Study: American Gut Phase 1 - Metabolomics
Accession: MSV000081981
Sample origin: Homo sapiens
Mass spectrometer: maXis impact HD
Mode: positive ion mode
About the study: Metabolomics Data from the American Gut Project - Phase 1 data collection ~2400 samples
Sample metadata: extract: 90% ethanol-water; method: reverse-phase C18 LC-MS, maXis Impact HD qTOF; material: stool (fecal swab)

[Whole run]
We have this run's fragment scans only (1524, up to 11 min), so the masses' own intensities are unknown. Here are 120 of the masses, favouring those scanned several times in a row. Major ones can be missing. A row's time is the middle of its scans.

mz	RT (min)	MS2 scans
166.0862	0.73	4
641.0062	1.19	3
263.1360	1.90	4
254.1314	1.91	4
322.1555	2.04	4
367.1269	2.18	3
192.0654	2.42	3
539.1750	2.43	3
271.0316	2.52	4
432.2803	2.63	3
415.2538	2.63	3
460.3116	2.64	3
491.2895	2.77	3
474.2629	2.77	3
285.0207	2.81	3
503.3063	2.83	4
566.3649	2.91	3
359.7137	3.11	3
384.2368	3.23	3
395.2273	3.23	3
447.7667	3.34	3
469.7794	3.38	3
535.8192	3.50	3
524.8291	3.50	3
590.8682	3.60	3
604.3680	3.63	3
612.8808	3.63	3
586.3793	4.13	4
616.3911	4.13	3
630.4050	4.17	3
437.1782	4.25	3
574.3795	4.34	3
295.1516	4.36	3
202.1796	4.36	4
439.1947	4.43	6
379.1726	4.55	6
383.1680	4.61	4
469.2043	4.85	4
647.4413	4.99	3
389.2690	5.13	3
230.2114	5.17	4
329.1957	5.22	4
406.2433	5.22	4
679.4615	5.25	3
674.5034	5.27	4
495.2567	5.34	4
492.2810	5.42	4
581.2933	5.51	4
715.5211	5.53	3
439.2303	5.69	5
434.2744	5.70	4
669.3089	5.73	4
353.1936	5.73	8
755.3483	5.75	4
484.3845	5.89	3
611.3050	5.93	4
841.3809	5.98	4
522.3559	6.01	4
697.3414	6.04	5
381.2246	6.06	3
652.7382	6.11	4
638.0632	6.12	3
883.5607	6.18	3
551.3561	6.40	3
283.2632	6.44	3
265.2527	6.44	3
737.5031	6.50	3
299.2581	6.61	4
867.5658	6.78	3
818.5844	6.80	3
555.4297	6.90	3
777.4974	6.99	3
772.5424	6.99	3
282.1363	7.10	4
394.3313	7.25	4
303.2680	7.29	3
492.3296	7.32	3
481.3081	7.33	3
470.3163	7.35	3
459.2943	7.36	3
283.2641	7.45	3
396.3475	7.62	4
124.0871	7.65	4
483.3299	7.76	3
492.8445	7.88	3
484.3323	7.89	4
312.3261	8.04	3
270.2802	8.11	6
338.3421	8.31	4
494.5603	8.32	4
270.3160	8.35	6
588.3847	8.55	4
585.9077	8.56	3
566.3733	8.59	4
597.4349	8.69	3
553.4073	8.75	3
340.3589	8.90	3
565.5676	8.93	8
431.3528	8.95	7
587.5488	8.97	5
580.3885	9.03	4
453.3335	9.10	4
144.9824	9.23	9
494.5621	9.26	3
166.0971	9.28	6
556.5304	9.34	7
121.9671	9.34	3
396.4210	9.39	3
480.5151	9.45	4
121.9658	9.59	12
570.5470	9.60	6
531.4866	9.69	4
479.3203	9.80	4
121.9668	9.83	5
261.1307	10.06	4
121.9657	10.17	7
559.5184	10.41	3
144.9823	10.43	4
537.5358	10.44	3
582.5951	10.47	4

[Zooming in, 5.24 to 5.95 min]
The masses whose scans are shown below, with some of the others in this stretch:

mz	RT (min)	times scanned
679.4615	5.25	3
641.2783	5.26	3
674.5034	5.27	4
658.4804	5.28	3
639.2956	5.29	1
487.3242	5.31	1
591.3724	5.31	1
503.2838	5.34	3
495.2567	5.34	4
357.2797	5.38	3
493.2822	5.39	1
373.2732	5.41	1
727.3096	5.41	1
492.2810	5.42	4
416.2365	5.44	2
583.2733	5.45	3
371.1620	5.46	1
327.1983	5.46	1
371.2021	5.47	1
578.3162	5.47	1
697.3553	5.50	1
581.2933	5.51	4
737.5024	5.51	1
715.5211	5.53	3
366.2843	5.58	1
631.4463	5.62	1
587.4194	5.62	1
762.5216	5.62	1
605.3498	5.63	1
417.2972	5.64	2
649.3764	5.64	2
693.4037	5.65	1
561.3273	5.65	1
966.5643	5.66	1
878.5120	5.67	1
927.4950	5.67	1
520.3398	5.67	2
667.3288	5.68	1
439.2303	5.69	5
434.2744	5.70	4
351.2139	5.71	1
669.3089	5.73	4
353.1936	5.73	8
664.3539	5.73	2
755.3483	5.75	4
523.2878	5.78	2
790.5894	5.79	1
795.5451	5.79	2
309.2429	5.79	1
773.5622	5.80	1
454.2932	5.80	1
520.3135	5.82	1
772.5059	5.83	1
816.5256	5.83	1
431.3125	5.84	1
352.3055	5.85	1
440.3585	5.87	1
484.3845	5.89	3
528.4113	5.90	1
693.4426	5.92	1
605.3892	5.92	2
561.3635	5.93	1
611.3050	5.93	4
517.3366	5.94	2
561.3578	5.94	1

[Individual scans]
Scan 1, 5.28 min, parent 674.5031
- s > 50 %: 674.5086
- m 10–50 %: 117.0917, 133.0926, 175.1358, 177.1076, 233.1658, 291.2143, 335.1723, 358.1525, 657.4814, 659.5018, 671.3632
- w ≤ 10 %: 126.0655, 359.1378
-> Small ions: 126.0655 C5H8N3O+, 117.0917 C6H13O2+.

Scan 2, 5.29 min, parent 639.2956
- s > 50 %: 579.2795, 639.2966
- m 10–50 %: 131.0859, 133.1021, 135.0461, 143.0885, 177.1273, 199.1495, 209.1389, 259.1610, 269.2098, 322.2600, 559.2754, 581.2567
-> Best ion formula, uncertain: C30H48NaO13+. A better scan would help confirm this.

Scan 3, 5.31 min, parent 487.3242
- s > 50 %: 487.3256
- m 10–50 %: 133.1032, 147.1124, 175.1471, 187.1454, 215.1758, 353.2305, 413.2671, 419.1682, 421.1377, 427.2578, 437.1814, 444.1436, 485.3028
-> Small ions: 147.1124 C6H15N2O2+.

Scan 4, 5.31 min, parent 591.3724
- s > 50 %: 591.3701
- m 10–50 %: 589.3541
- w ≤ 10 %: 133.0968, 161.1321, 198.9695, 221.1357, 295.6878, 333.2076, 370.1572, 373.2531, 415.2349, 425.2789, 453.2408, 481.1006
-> Small ions: 161.1321 C12H17+, 133.0968 C5H13N2O2+.

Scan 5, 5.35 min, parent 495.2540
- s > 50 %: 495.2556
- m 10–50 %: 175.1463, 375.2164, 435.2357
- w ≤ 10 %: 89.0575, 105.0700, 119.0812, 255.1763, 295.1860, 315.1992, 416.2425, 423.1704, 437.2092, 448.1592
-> Best ion formula, uncertain: C24H40NaO9+. A better scan would help confirm this.

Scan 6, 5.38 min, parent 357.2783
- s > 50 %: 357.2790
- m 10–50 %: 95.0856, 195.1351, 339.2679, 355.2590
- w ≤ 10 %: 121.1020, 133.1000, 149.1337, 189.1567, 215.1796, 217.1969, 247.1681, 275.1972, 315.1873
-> The ion is C24H37O2+.

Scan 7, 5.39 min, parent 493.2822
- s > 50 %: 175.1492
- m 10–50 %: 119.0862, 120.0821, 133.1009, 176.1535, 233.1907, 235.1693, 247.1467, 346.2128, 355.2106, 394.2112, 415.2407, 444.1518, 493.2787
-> Best ion formula, uncertain: C23H42NO10+. What was isolated is the M+1 isotope of that ion.

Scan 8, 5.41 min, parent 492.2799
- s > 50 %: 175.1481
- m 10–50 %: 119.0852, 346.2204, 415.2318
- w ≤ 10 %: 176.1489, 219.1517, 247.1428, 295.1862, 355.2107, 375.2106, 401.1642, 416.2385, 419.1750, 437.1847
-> Likely formula C23H38O10 ([M+NH4]+, ion C23H42NO10+). A better scan would help confirm this. (p = 0.87).
Peaks: 415.2318: C21H35O8+ (loss of C2H7NO2) | 355.2107: C19H31O6+ (loss of C4H11NO4) | 346.2204: C17H32NO6+ (loss of C6H10O4) | 175.1481: C13H19+ | 119.0852: C9H11+

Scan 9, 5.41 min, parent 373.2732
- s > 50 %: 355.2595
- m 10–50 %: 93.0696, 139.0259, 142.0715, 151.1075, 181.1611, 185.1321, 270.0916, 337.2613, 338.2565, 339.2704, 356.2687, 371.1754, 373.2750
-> The ion is C24H37O3+.

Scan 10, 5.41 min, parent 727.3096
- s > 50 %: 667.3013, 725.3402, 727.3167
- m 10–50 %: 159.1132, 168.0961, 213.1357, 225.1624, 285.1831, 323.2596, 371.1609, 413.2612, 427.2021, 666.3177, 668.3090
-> Best ion formula, uncertain: C33H52NaO16+. A better scan would help confirm this.

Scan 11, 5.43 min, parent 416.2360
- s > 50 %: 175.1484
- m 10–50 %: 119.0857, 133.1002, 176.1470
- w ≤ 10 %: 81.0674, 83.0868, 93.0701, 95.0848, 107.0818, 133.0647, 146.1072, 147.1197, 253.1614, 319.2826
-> Tentatively Cc1cc(C(C)(C)C)cc(C)c1CN1CCN(c2ccc(S(N)(=O)=O)cc2)CC1 (C23H33N3O2S, [M+H]+). (p = 0.50).
Chance of each structure for C23H33N3O2S [M+H]+: Cc1cc(C(C)(C)C)cc(C)c1CN1CCN(c2ccc(S(N)(=O)=O)cc2)CC1 50% | none of these 50%
Peaks: 253.1614: C15H25OS+ (loss of C8H9N3O) | 176.1470: C9H22NS+ | 175.1484: C13H19+ | 147.1197: C8H19S+ | 133.1002: C10H13+ | 119.0857: C9H11+ | 107.0818: C3H11N2O2+ | 93.0701: C7H9+

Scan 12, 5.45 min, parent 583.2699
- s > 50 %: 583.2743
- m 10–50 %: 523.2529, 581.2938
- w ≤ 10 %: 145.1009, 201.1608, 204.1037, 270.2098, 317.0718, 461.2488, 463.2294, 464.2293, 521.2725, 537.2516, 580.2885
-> Best ion formula, uncertain: C27H44NaO12+. A better scan would help confirm this.

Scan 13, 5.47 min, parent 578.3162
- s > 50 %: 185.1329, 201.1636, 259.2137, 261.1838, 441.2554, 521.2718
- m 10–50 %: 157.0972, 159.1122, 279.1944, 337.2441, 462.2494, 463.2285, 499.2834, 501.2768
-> Best ion formula, uncertain: C27H48NO12+. A better scan would help confirm this. (p = 0.77).
Peaks: 462.2494: C25H36NO7+ | 279.1944: C17H27O3+ | 261.1838: C17H25O2+ | 201.1636: C15H21+ | 185.1329: C14H17+

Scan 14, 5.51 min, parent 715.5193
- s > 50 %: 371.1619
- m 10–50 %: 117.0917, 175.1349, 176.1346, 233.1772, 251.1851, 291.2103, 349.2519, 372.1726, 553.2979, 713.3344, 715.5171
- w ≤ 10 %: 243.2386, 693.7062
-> Best ion formula, uncertain: C36H75O13+.

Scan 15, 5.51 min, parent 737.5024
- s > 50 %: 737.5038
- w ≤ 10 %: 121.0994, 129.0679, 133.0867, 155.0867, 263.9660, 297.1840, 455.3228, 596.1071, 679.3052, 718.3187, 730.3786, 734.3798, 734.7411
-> The ion is C36H74NaO13+. This ion alone may not settle the call.

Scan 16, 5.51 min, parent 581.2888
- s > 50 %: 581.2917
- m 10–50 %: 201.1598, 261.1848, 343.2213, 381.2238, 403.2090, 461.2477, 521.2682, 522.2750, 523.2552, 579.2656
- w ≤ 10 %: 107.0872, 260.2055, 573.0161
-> Mass differences fit C2H4O2 to 521.2682.

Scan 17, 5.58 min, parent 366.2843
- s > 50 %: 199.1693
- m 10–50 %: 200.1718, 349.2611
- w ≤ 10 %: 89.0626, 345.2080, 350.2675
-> Best ion formula, uncertain: C18H40NO6+. This ion alone may not settle the call. (p = 0.80).
Peaks: 199.1693: C12H23O2+

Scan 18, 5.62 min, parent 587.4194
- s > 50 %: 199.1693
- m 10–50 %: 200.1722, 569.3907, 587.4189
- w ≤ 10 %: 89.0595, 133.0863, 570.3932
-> Candidate ion formulas, none certain: C30H59N4O5S+, score 0.10.

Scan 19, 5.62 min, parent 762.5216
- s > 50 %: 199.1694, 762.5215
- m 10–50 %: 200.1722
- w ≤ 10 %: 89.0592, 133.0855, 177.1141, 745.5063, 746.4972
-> [M+NH4]+ of C36H72O15, probably CCCCCCCCCC(=O)OCCOCCOCCOCCOCCOCCOCCOCCOCCOCCOCCOCCOCCO. (p = 0.73). Likely class: Fatty Acyls.
Chance of each structure for C36H72O15 [M+NH4]+: CCCCCCCCCC(=O)OCCOCCOCCOCCOCCOCCOCCOCCOCCOCCOCCOCCOCCO 73% | none of these 27%
Peaks: 762.5215: C36H76NO15+ precursor | 199.1694: C12H23O2+ | 133.0855: C6H13O3+ | 89.0592: C4H9O2+

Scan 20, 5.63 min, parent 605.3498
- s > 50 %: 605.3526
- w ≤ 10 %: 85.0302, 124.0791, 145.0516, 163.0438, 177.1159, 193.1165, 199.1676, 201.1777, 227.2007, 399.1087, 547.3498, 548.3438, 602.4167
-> The ion is C28H54NaO12+. A better scan would help confirm this.

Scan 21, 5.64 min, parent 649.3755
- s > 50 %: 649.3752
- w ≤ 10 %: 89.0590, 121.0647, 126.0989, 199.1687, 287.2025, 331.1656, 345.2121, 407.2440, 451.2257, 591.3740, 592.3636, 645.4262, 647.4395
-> Best ion formula, uncertain: C30H58NaO13+. A better scan would help confirm this.

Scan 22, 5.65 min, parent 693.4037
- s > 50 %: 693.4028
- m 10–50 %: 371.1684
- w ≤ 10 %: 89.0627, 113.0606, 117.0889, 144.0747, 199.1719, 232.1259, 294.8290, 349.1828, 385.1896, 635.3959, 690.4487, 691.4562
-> Best ion formula, uncertain: C32H62NaO14+. This ion alone may not settle the call.

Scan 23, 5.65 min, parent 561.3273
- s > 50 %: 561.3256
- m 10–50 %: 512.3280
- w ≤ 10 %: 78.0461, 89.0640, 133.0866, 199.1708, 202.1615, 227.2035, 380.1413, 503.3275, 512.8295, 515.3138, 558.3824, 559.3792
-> The ion is C26H50NaO11+. A better scan would help confirm this.

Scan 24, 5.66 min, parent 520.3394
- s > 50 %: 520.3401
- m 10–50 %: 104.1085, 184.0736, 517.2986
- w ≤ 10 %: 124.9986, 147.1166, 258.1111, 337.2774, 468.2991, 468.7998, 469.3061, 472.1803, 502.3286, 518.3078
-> Likely formula C26H50NO7P ([M+H]+, ion C26H51NO7P+). (p = 0.93). Likely class: Glycerophospholipids.
Peaks: 520.3401: C26H51NO7P+ precursor | 502.3286: C26H49NO6P+ (loss of H2O) | 184.0736: C5H15NO4P+ | 147.1166: C11H15+ | 124.9986: C2H6O4P+

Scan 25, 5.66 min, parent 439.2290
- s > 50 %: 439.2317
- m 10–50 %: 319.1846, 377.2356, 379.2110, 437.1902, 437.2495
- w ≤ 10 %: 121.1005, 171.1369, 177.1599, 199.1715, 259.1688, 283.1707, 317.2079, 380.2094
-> Best ion formula, uncertain: C21H36NaO8+. A better scan would help confirm this.

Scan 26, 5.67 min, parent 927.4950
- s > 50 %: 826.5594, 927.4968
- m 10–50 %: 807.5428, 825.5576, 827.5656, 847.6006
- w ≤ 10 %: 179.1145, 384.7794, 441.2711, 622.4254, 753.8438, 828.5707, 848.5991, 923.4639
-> Best ion formula, uncertain: C47H75O18+. Some main peaks are unassigned, so the spectrum may be mixed.

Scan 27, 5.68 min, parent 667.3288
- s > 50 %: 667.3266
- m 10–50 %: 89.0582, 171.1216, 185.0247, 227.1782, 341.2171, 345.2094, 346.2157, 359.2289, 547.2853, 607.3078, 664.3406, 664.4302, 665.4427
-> Best ion formula, uncertain: C32H52NaO13+. A better scan would help confirm this.

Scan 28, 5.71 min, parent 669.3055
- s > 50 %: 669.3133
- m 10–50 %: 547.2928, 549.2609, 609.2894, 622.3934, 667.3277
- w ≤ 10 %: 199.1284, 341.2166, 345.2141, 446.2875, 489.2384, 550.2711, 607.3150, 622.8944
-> No annotation.

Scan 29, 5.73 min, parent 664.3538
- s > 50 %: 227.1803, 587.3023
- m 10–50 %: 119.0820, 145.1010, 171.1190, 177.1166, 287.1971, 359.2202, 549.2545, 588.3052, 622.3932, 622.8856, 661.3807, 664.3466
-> Best ion formula, uncertain: C31H54NO14+. A better scan would help confirm this.

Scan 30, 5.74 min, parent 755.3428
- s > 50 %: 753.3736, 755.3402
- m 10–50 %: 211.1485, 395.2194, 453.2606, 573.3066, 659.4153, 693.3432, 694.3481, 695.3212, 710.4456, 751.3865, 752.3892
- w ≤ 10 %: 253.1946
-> Best ion formula, uncertain: C35H56NaO16+. This ion alone may not settle the call.

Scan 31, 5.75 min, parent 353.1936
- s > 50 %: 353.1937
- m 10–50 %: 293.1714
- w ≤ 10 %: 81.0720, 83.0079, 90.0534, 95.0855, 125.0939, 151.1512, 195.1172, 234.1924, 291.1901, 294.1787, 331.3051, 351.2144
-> Best ion formula, uncertain: C17H30NaO6+.

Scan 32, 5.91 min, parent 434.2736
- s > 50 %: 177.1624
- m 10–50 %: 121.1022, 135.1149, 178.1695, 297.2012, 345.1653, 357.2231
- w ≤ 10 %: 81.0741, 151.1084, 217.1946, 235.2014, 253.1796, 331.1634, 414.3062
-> Best ion formula, uncertain: C21H40NO8+. A better scan would help confirm this. Some main peaks are unassigned, so the spectrum may be mixed.

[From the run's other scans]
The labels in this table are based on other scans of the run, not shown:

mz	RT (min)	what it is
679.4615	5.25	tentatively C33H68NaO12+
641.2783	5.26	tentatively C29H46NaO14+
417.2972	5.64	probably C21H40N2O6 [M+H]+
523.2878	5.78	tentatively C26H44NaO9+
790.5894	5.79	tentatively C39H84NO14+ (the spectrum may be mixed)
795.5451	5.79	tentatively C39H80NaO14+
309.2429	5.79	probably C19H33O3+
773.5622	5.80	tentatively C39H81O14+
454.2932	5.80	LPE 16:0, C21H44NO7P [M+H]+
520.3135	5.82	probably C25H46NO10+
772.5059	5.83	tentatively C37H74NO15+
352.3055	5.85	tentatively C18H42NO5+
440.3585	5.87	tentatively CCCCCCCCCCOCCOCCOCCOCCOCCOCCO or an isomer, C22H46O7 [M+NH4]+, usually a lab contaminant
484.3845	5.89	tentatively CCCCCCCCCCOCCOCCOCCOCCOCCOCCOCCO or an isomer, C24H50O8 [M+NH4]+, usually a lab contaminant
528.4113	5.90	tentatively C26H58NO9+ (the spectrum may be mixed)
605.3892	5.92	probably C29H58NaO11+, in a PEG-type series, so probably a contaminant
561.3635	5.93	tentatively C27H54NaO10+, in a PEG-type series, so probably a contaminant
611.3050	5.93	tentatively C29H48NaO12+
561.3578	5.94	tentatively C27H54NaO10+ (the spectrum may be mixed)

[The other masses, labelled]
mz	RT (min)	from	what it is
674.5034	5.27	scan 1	unknown
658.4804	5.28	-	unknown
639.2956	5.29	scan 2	tentatively C30H48NaO13+
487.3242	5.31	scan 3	unknown
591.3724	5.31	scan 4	unknown
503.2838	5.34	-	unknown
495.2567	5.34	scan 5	tentatively C24H40NaO9+
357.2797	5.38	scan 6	probably C24H37O2+
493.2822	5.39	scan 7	perhaps an isotope peak of C23H42NO10+
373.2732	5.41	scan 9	probably C24H37O3+
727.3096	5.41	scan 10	tentatively C33H52NaO16+
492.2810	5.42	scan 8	probably C23H38O10 [M+NH4]+
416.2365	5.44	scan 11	tentatively Cc1cc(C(C)(C)C)cc(C)c1CN1CCN(c2ccc(S(N)(=O)=O)cc2)CC1, C23H33N3O2S [M+H]+
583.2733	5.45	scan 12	tentatively C27H44NaO12+
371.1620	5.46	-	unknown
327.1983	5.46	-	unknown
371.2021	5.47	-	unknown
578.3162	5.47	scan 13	tentatively C27H48NO12+
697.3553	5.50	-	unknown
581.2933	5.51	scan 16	unknown
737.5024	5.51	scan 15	probably C36H74NaO13+
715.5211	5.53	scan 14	tentatively C36H75O13+
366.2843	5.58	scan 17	tentatively C18H40NO6+
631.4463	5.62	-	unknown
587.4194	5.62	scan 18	unknown
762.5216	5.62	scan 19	likely CCCCCCCCCC(=O)OCCOCCOCCOCCOCCOCCOCCOCCOCCOCCOCCOCCOCCO, C36H72O15 [M+NH4]+, usually a lab contaminant
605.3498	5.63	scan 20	probably C28H54NaO12+
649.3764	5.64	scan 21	tentatively C30H58NaO13+
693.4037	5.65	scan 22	tentatively C32H62NaO14+
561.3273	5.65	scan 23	probably C26H50NaO11+
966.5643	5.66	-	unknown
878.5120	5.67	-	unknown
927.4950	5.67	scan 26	tentatively C47H75O18+ (the spectrum may be mixed)
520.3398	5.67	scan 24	probably C26H50NO7P [M+H]+
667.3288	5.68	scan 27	tentatively C32H52NaO13+
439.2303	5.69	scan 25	tentatively C21H36NaO8+
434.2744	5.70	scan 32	tentatively C21H40NO8+ (the spectrum may be mixed)
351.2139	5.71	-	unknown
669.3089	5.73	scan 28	unknown
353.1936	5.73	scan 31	tentatively C17H30NaO6+
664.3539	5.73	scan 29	tentatively C31H54NO14+
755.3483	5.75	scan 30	tentatively C35H56NaO16+
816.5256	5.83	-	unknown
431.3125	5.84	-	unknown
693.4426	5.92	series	probably a PEG-type polymer or detergent, one of a series 44.026 Da apart in neutral mass
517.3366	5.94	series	probably a PEG-type polymer or detergent, one of a series 44.026 Da apart in neutral mass